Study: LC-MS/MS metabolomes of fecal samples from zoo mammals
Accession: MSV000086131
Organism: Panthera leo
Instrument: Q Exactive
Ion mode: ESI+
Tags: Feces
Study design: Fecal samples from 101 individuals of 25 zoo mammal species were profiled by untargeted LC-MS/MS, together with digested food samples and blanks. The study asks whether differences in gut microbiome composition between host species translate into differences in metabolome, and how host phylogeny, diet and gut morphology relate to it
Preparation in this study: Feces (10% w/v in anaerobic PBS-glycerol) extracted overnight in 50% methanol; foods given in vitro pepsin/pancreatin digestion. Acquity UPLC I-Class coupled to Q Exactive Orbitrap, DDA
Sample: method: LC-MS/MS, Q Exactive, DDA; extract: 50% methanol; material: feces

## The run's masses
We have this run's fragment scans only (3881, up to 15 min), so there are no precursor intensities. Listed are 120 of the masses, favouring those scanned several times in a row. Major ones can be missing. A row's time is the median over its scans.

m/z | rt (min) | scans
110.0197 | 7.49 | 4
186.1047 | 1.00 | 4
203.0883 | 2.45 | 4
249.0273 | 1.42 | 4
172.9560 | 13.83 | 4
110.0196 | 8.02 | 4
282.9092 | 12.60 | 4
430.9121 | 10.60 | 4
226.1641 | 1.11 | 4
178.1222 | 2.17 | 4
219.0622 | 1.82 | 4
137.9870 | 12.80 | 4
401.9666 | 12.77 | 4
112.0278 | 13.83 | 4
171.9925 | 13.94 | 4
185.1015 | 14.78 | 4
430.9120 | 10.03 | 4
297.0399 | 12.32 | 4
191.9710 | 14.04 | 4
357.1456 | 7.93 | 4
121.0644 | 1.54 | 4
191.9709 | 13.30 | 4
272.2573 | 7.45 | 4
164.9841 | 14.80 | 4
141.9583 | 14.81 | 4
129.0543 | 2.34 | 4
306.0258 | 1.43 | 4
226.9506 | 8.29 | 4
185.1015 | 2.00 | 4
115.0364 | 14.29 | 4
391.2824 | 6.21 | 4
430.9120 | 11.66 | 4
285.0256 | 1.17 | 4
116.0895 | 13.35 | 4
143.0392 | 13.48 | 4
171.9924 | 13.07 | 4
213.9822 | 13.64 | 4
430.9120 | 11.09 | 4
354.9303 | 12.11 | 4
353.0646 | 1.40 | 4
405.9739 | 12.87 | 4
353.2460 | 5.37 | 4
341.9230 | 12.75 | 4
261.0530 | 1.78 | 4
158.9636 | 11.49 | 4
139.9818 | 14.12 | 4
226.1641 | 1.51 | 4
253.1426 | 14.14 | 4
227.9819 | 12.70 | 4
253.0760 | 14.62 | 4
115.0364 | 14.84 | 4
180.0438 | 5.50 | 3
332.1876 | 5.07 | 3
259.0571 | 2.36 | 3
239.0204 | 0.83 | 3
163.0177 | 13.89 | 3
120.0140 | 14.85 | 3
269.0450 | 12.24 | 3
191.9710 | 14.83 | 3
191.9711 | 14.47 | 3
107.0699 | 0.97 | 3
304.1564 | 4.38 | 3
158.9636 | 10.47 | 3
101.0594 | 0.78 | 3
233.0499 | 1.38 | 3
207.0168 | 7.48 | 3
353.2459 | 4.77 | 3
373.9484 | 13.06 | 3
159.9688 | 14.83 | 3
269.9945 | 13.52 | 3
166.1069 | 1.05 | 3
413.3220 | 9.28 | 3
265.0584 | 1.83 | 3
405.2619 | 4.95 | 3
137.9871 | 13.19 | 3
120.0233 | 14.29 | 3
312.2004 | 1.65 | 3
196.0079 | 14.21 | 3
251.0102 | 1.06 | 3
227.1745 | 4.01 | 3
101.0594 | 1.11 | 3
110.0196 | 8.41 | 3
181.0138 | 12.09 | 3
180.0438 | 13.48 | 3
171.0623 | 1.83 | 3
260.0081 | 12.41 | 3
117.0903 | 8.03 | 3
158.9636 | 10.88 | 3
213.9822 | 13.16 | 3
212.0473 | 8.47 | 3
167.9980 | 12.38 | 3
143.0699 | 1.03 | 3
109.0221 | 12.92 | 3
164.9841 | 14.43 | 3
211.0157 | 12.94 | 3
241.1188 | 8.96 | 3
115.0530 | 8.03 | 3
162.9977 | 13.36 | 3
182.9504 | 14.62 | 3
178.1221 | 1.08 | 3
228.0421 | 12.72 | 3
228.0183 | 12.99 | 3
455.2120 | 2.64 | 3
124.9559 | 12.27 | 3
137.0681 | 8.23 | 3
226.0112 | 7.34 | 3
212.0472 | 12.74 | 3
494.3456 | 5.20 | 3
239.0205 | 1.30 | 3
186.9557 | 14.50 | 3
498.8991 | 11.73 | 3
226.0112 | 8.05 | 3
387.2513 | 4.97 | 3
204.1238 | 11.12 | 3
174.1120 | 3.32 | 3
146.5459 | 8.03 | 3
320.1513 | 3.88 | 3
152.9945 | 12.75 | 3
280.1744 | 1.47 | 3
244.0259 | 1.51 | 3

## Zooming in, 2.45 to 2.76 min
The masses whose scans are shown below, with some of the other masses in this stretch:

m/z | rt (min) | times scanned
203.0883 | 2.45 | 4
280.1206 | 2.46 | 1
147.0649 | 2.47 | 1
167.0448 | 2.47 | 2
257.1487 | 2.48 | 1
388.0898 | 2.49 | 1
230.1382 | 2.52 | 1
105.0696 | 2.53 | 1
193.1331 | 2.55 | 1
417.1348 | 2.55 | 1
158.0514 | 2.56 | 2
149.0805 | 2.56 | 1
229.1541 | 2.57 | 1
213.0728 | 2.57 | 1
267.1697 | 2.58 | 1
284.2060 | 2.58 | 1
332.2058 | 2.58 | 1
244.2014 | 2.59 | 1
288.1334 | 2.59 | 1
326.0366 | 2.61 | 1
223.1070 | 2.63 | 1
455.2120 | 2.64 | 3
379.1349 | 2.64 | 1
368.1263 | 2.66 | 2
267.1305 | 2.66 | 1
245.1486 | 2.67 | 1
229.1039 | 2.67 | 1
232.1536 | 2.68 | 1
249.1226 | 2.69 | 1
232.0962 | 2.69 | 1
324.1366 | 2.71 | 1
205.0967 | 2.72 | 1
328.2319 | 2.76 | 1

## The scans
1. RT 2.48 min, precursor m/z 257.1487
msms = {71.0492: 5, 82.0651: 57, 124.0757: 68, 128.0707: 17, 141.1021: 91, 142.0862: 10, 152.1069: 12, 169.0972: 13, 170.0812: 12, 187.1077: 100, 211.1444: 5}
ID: Ion C12H21N2O4+, likely [M+H]+ of C12H20N2O4; structure open.
Chance of each structure for C12H20N2O4 [M+H]+: CCCC(=O)NC(CC=CCNC(C)=O)C(=O)O (in silico): 13%; something else: 87%
Peak assignments: m/z 71.0492 C4H7O+; m/z 82.0651 C5H8N+; m/z 124.0757 C7H10NO+; m/z 128.0707 C6H10NO2+; m/z 141.1021 C7H13N2O+; m/z 142.0862 C7H12NO2+; m/z 152.1069 C9H14NO+; m/z 169.0972 C8H13N2O2+ (C4H8O2 lost); m/z 170.0812 C8H12NO3+ (C4H9NO lost); m/z 187.1077 C8H15N2O3+ (C4H6O lost); m/z 211.1444 C11H19N2O2+ (CH2O2 lost)

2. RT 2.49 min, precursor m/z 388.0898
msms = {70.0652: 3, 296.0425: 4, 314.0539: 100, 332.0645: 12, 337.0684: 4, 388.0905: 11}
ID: Formula candidates: C18H18ClF3NO3+, score 0.62. If right, neutral C18H17ClF3NO3, [M+H]+. If C18H18ClF3NO3+: fragment formulas: 332.0645 C18H13ClF2NO+, 314.0539 C18H11ClF2N+. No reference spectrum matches.

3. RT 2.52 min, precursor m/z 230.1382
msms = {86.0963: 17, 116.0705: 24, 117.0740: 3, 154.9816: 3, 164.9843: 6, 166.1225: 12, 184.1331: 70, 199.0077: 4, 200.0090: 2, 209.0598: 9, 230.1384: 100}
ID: Ion C11H20NO4+, likely [M+H]+ of C11H19NO4; structure open. Likely class: Carboxylic acids and derivatives.
Chance of each structure for C11H19NO4 [M+H]+: CC(C)CC(C(=O)O)N1CCCC1C(=O)O: 14%; O=C(O)CCCC(NC1CCCC1)C(=O)O: 8%; something else: 78%
Peak assignments: m/z 86.0963 C5H12N+; m/z 116.0705 C5H10NO2+; m/z 166.1225 C10H16NO+ (CH2O2 + H2O lost); m/z 184.1331 C10H18NO2+ (CH2O2 lost); m/z 230.1384 precursor

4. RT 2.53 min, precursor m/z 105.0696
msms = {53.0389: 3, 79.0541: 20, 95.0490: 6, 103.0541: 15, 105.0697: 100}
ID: Ion formula C8H9+; adduct and structure open.
Peak assignments: m/z 53.0389 C4H5+ (C4H4 lost); m/z 79.0541 C6H7+ (C2H2 lost); m/z 105.0697 precursor

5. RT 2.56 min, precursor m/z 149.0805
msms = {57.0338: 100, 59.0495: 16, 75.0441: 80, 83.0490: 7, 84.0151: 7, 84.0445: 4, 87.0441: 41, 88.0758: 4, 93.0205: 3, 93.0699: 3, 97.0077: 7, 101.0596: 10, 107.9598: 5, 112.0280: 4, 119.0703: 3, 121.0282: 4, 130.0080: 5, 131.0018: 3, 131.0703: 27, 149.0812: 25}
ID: Level 3: related to the [M+H]+ ion of Ethylene glycol diglycidyl ether, C(COCC1CO1)OCC1CO1, with -C2H2 (-26.0157 Da). So [M+H]+ of C6H12O4. Treat the relationship as a lead only.
Peak assignments: m/z 57.0338 C3H5O+ (C3H8O3 lost); m/z 59.0495 C3H7O+ (C3H6O3 lost); m/z 75.0441 C3H7O2+ (C3H6O2 lost); m/z 83.0490 C5H7O+; m/z 87.0441 C4H7O2+ (C2H6O2 lost); m/z 101.0596 C5H9O2+ (CH4O2 lost); m/z 119.0703 C5H11O3+ (CH2O lost); m/z 131.0703 C6H11O3+ (H2O lost); m/z 149.0812 precursor

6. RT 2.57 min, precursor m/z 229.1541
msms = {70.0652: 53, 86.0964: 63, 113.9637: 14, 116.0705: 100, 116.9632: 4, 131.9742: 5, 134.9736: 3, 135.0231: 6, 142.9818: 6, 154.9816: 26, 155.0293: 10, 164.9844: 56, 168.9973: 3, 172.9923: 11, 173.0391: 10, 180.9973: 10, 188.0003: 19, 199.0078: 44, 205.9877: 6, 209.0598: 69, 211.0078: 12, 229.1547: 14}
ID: Ion C11H21N2O3+, likely [M+H]+ of C11H20N2O3; structure open. Some main peaks are unassigned, so the spectrum may be mixed.

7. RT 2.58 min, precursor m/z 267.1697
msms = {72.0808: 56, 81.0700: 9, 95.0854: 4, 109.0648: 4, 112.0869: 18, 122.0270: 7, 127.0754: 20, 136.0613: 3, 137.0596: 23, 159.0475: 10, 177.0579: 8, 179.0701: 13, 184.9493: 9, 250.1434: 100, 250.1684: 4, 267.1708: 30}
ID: [M+H]+ of C14H22N2O3, probably COc1cc(CCC(=O)NCCCCN)ccc1O.
Chance of each structure for C14H22N2O3 [M+H]+: COc1cc(CCC(=O)NCCCCN)ccc1O: 72%; something else: 28%
Peak assignments: m/z 72.0808 C4H10N+ (*CCCCN); m/z 81.0700 C6H9+; m/z 95.0854 C7H11+; m/z 127.0754 C7H11O2+; m/z 137.0596 C8H9O2+ (*Cc1ccc(O)c(OC)c1); m/z 179.0701 C10H11O3+ (*C(=O)CCc1ccc(O)c(OC)c1); m/z 250.1434 C14H20NO3+ (NH3 lost); m/z 267.1708 precursor

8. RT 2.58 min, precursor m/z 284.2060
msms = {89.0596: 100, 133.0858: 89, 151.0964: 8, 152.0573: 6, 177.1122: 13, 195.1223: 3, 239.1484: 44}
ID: [M+NH4]+ of C12H26O6; best candidate, uncertain: 3,6,9,12,15-Pentaoxaheptadecan-1-ol, CCOCCOCCOCCOCCOCCO.
Chance of each structure for C12H26O6 [M+NH4]+: 3,6,9,12,15-Pentaoxaheptadecan-1-ol, CCOCCOCCOCCOCCOCCO: 54%; something else: 46%
Peak assignments: m/z 89.0596 C4H9O2+; m/z 133.0858 C6H13O3+; m/z 151.0964 C6H15O4+; m/z 239.1484 C10H23O6+ (C2H7N lost)

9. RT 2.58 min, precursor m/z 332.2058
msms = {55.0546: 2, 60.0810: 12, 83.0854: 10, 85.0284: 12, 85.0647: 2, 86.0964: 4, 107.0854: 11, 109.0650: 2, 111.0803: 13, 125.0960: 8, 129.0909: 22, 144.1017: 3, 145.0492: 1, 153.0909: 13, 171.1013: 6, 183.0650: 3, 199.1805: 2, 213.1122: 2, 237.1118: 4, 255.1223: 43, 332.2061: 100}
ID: Tentatively the lipid CAR 9:1;O2 (C16H29NO6, [M+H]+).
Peak assignments: m/z 60.0810 C3H10N+; m/z 83.0854 C6H11+; m/z 85.0284 C4H5O2+; m/z 85.0647 C5H9O+; m/z 86.0964 C5H12N+; m/z 107.0854 C8H11+; m/z 109.0650 C7H9O+; m/z 111.0803 C7H11O+; m/z 125.0960 C8H13O+; m/z 129.0909 C7H13O2+; m/z 144.1017 C7H14NO2+; m/z 153.0909 C9H13O2+; m/z 171.1013 C9H15O3+; m/z 213.1122 C11H17O4+; m/z 237.1118 C13H17O4+; m/z 255.1223 C13H19O5+; m/z 332.2061 precursor

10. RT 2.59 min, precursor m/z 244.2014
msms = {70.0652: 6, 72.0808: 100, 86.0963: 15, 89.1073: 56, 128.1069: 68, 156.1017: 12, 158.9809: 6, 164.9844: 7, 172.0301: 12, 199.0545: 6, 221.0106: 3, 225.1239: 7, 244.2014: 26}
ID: Ion C12H26N3O2+, likely [M+H]+ of C12H25N3O2; structure open.
Chance of each structure for C12H25N3O2 [M+H]+: CC(=O)NC(CC(C)C)C(=O)NCCCCN (in silico): 12%; CCC(C)C(NC(C)=O)C(=O)NCCCCN (in silico): 6%; something else: 82%
Peak assignments: m/z 70.0652 C4H8N+; m/z 72.0808 C4H10N+; m/z 86.0963 C5H12N+; m/z 89.1073 C4H13N2+; m/z 128.1069 C7H14NO+; m/z 156.1017 C8H14NO2+ (C4H12N2 lost); m/z 244.2014 precursor

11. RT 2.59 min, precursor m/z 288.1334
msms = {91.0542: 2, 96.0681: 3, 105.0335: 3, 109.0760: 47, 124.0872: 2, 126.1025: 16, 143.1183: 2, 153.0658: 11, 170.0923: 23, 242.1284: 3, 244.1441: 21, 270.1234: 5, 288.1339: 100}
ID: Ion formula C15H18N3O3+; adduct and structure open.
Peak assignments: m/z 105.0335 C7H5O+; m/z 109.0760 C6H9N2+; m/z 124.0872 C6H10N3+; m/z 126.1025 C6H12N3+; m/z 153.0658 C7H9N2O2+; m/z 170.0923 C7H12N3O2+; m/z 242.1284 C14H16N3O+ (CH2O2 lost); m/z 244.1441 C14H18N3O+ (CO2 lost); m/z 270.1234 C15H16N3O2+ (H2O lost); m/z 288.1339 precursor

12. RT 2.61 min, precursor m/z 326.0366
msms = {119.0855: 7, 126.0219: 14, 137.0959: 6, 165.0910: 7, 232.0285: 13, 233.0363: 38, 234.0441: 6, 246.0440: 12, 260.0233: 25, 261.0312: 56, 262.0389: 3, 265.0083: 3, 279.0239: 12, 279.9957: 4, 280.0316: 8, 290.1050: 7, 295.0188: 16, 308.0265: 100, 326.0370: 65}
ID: [M+H]+ of C11H11N5O3S2, probably Urothion, CSc1c(C(O)CO)sc2nc3nc(N)[nH]c(=O)c3nc12.
Chance of each structure for C11H11N5O3S2 [M+H]+: Urothion, CSc1c(C(O)CO)sc2nc3nc(N)[nH]c(=O)c3nc12: 76%; something else: 24%
Peak assignments: m/z 232.0285 C9H6N5OS+ (C2H6O2S lost); m/z 233.0363 C9H7N5OS+•; m/z 234.0441 C9H8N5OS+ (C2H4O2S lost); m/z 246.0440 C10H8N5OS+ (CH4O2S lost); m/z 260.0233 C10H6N5O2S+; m/z 261.0312 C10H7N5O2S+•; m/z 279.0239 C10H9N5OS2+•; m/z 280.0316 C10H10N5OS2+ (CH2O2 lost); m/z 295.0188 C10H9N5O2S2+•; m/z 308.0265 C11H10N5O2S2+ (H2O lost); m/z 326.0370 precursor

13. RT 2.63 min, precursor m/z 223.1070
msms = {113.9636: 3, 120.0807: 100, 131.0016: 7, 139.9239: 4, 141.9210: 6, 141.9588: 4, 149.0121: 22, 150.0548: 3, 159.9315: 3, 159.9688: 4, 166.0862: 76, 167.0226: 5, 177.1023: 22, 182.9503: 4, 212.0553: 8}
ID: [M+H]+ of C11H14N2O3; probably Glycyl-phenylalanine, NCC(=O)NC(Cc1ccccc1)C(=O)O or a near isomer. A better scan would help confirm this.
Peak assignments: m/z 120.0807 C8H10N+; m/z 166.0862 C9H12NO2+ (C2H3NO lost); m/z 177.1023 C10H13N2O+ (CH2O2 lost)

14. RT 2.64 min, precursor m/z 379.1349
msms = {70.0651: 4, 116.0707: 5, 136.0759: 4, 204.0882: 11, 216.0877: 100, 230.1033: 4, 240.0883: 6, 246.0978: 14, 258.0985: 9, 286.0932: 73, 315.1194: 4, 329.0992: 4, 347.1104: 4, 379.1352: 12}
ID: Ion C15H19N6O6+, likely [M+H]+ of C15H18N6O6; structure open.
Chance of each structure for C15H18N6O6 [M+H]+: COC(=O)NC(C(=O)O)C(O)Cc1c(C)nc2n(C)c3nc[nH]c3c(=O)n12 (in silico): 22%; something else: 78%
Peak assignments: m/z 70.0651 C4H8N+; m/z 116.0707 C5H10NO2+; m/z 136.0759 C8H10NO+; m/z 204.0882 C9H10N5O+; m/z 216.0877 C10H10N5O+; m/z 240.0883 C12H10N5O+; m/z 258.0985 C12H12N5O2+; m/z 286.0932 C13H12N5O3+ (C2H7NO3 lost); m/z 379.1352 precursor

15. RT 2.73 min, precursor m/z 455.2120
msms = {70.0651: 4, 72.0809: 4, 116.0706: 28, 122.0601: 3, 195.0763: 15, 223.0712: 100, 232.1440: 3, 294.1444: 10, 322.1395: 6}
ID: Ion formula probably C20H31N4O8+. Another ion of the same compound would help confirm this.
Peak assignments: m/z 116.0706 C5H10NO2+; m/z 195.0763 C9H11N2O3+; m/z 223.0712 C10H11N2O4+; m/z 294.1444 C14H20N3O4+; m/z 322.1395 C15H20N3O5+

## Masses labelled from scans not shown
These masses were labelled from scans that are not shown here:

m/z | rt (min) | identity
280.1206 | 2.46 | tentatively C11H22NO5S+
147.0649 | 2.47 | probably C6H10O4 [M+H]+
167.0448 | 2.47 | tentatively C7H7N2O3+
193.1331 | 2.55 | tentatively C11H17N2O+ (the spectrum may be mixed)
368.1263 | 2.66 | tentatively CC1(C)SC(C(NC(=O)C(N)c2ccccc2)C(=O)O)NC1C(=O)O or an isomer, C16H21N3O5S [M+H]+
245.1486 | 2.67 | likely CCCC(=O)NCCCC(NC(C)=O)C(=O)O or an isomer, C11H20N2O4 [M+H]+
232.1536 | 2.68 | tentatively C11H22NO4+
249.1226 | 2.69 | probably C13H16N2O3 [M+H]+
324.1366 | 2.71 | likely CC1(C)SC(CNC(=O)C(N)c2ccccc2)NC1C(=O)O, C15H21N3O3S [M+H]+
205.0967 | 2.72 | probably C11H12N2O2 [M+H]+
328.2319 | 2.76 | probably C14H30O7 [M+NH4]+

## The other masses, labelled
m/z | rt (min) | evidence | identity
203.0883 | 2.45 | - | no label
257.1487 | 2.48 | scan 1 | probably C12H20N2O4 [M+H]+
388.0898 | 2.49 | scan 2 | no label
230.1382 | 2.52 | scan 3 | probably C11H19NO4 [M+H]+
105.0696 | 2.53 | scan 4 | C8H9+
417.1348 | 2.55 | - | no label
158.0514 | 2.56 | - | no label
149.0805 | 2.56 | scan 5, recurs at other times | probably C6H12O4 [M+H]+ (perhaps background, or a peak's tail)
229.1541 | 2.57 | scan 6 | probably C11H20N2O3 [M+H]+ (the spectrum may be mixed)
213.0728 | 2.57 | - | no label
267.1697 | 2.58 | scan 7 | likely COc1cc(CCC(=O)NCCCCN)ccc1O, C14H22N2O3 [M+H]+
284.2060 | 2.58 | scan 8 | tentatively 3,6,9,12,15-Pentaoxaheptadecan-1-ol, C12H26O6 [M+NH4]+, usually a lab contaminant
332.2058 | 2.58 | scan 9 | tentatively CAR 9:1;O2, C16H29NO6 [M+H]+
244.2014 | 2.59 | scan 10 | probably C12H25N3O2 [M+H]+
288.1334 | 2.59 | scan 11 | C15H18N3O3+
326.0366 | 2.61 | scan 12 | likely Urothion, C11H11N5O3S2 [M+H]+
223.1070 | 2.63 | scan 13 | likely Glycyl-phenylalanine or an isomer, C11H14N2O3 [M+H]+
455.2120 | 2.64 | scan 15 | tentatively C20H31N4O8+
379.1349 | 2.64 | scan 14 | probably C15H18N6O6 [M+H]+
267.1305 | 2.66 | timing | probably [M+Na]+ of the molecule that gives 245.1486 (likely CCCC(=O)NCCCC(NC(C)=O)C(=O)O or an isomer)
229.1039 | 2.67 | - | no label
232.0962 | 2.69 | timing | probably [M+H-NH3]+ of the molecule that gives 249.1226 (C13H16N2O3)

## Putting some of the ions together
- At 2.67 min, 2 masses probably come from one molecule, likely CCCC(=O)NCCCC(NC(C)=O)C(=O)O or an isomer (C11H20N2O4): 245.1486 [M+H]+ and 267.1305 [M+Na]+.
- At 2.69 min, 2 masses probably come from one molecule, C13H16N2O3: 249.1226 [M+H]+ and 232.0962 [M+H-NH3]+.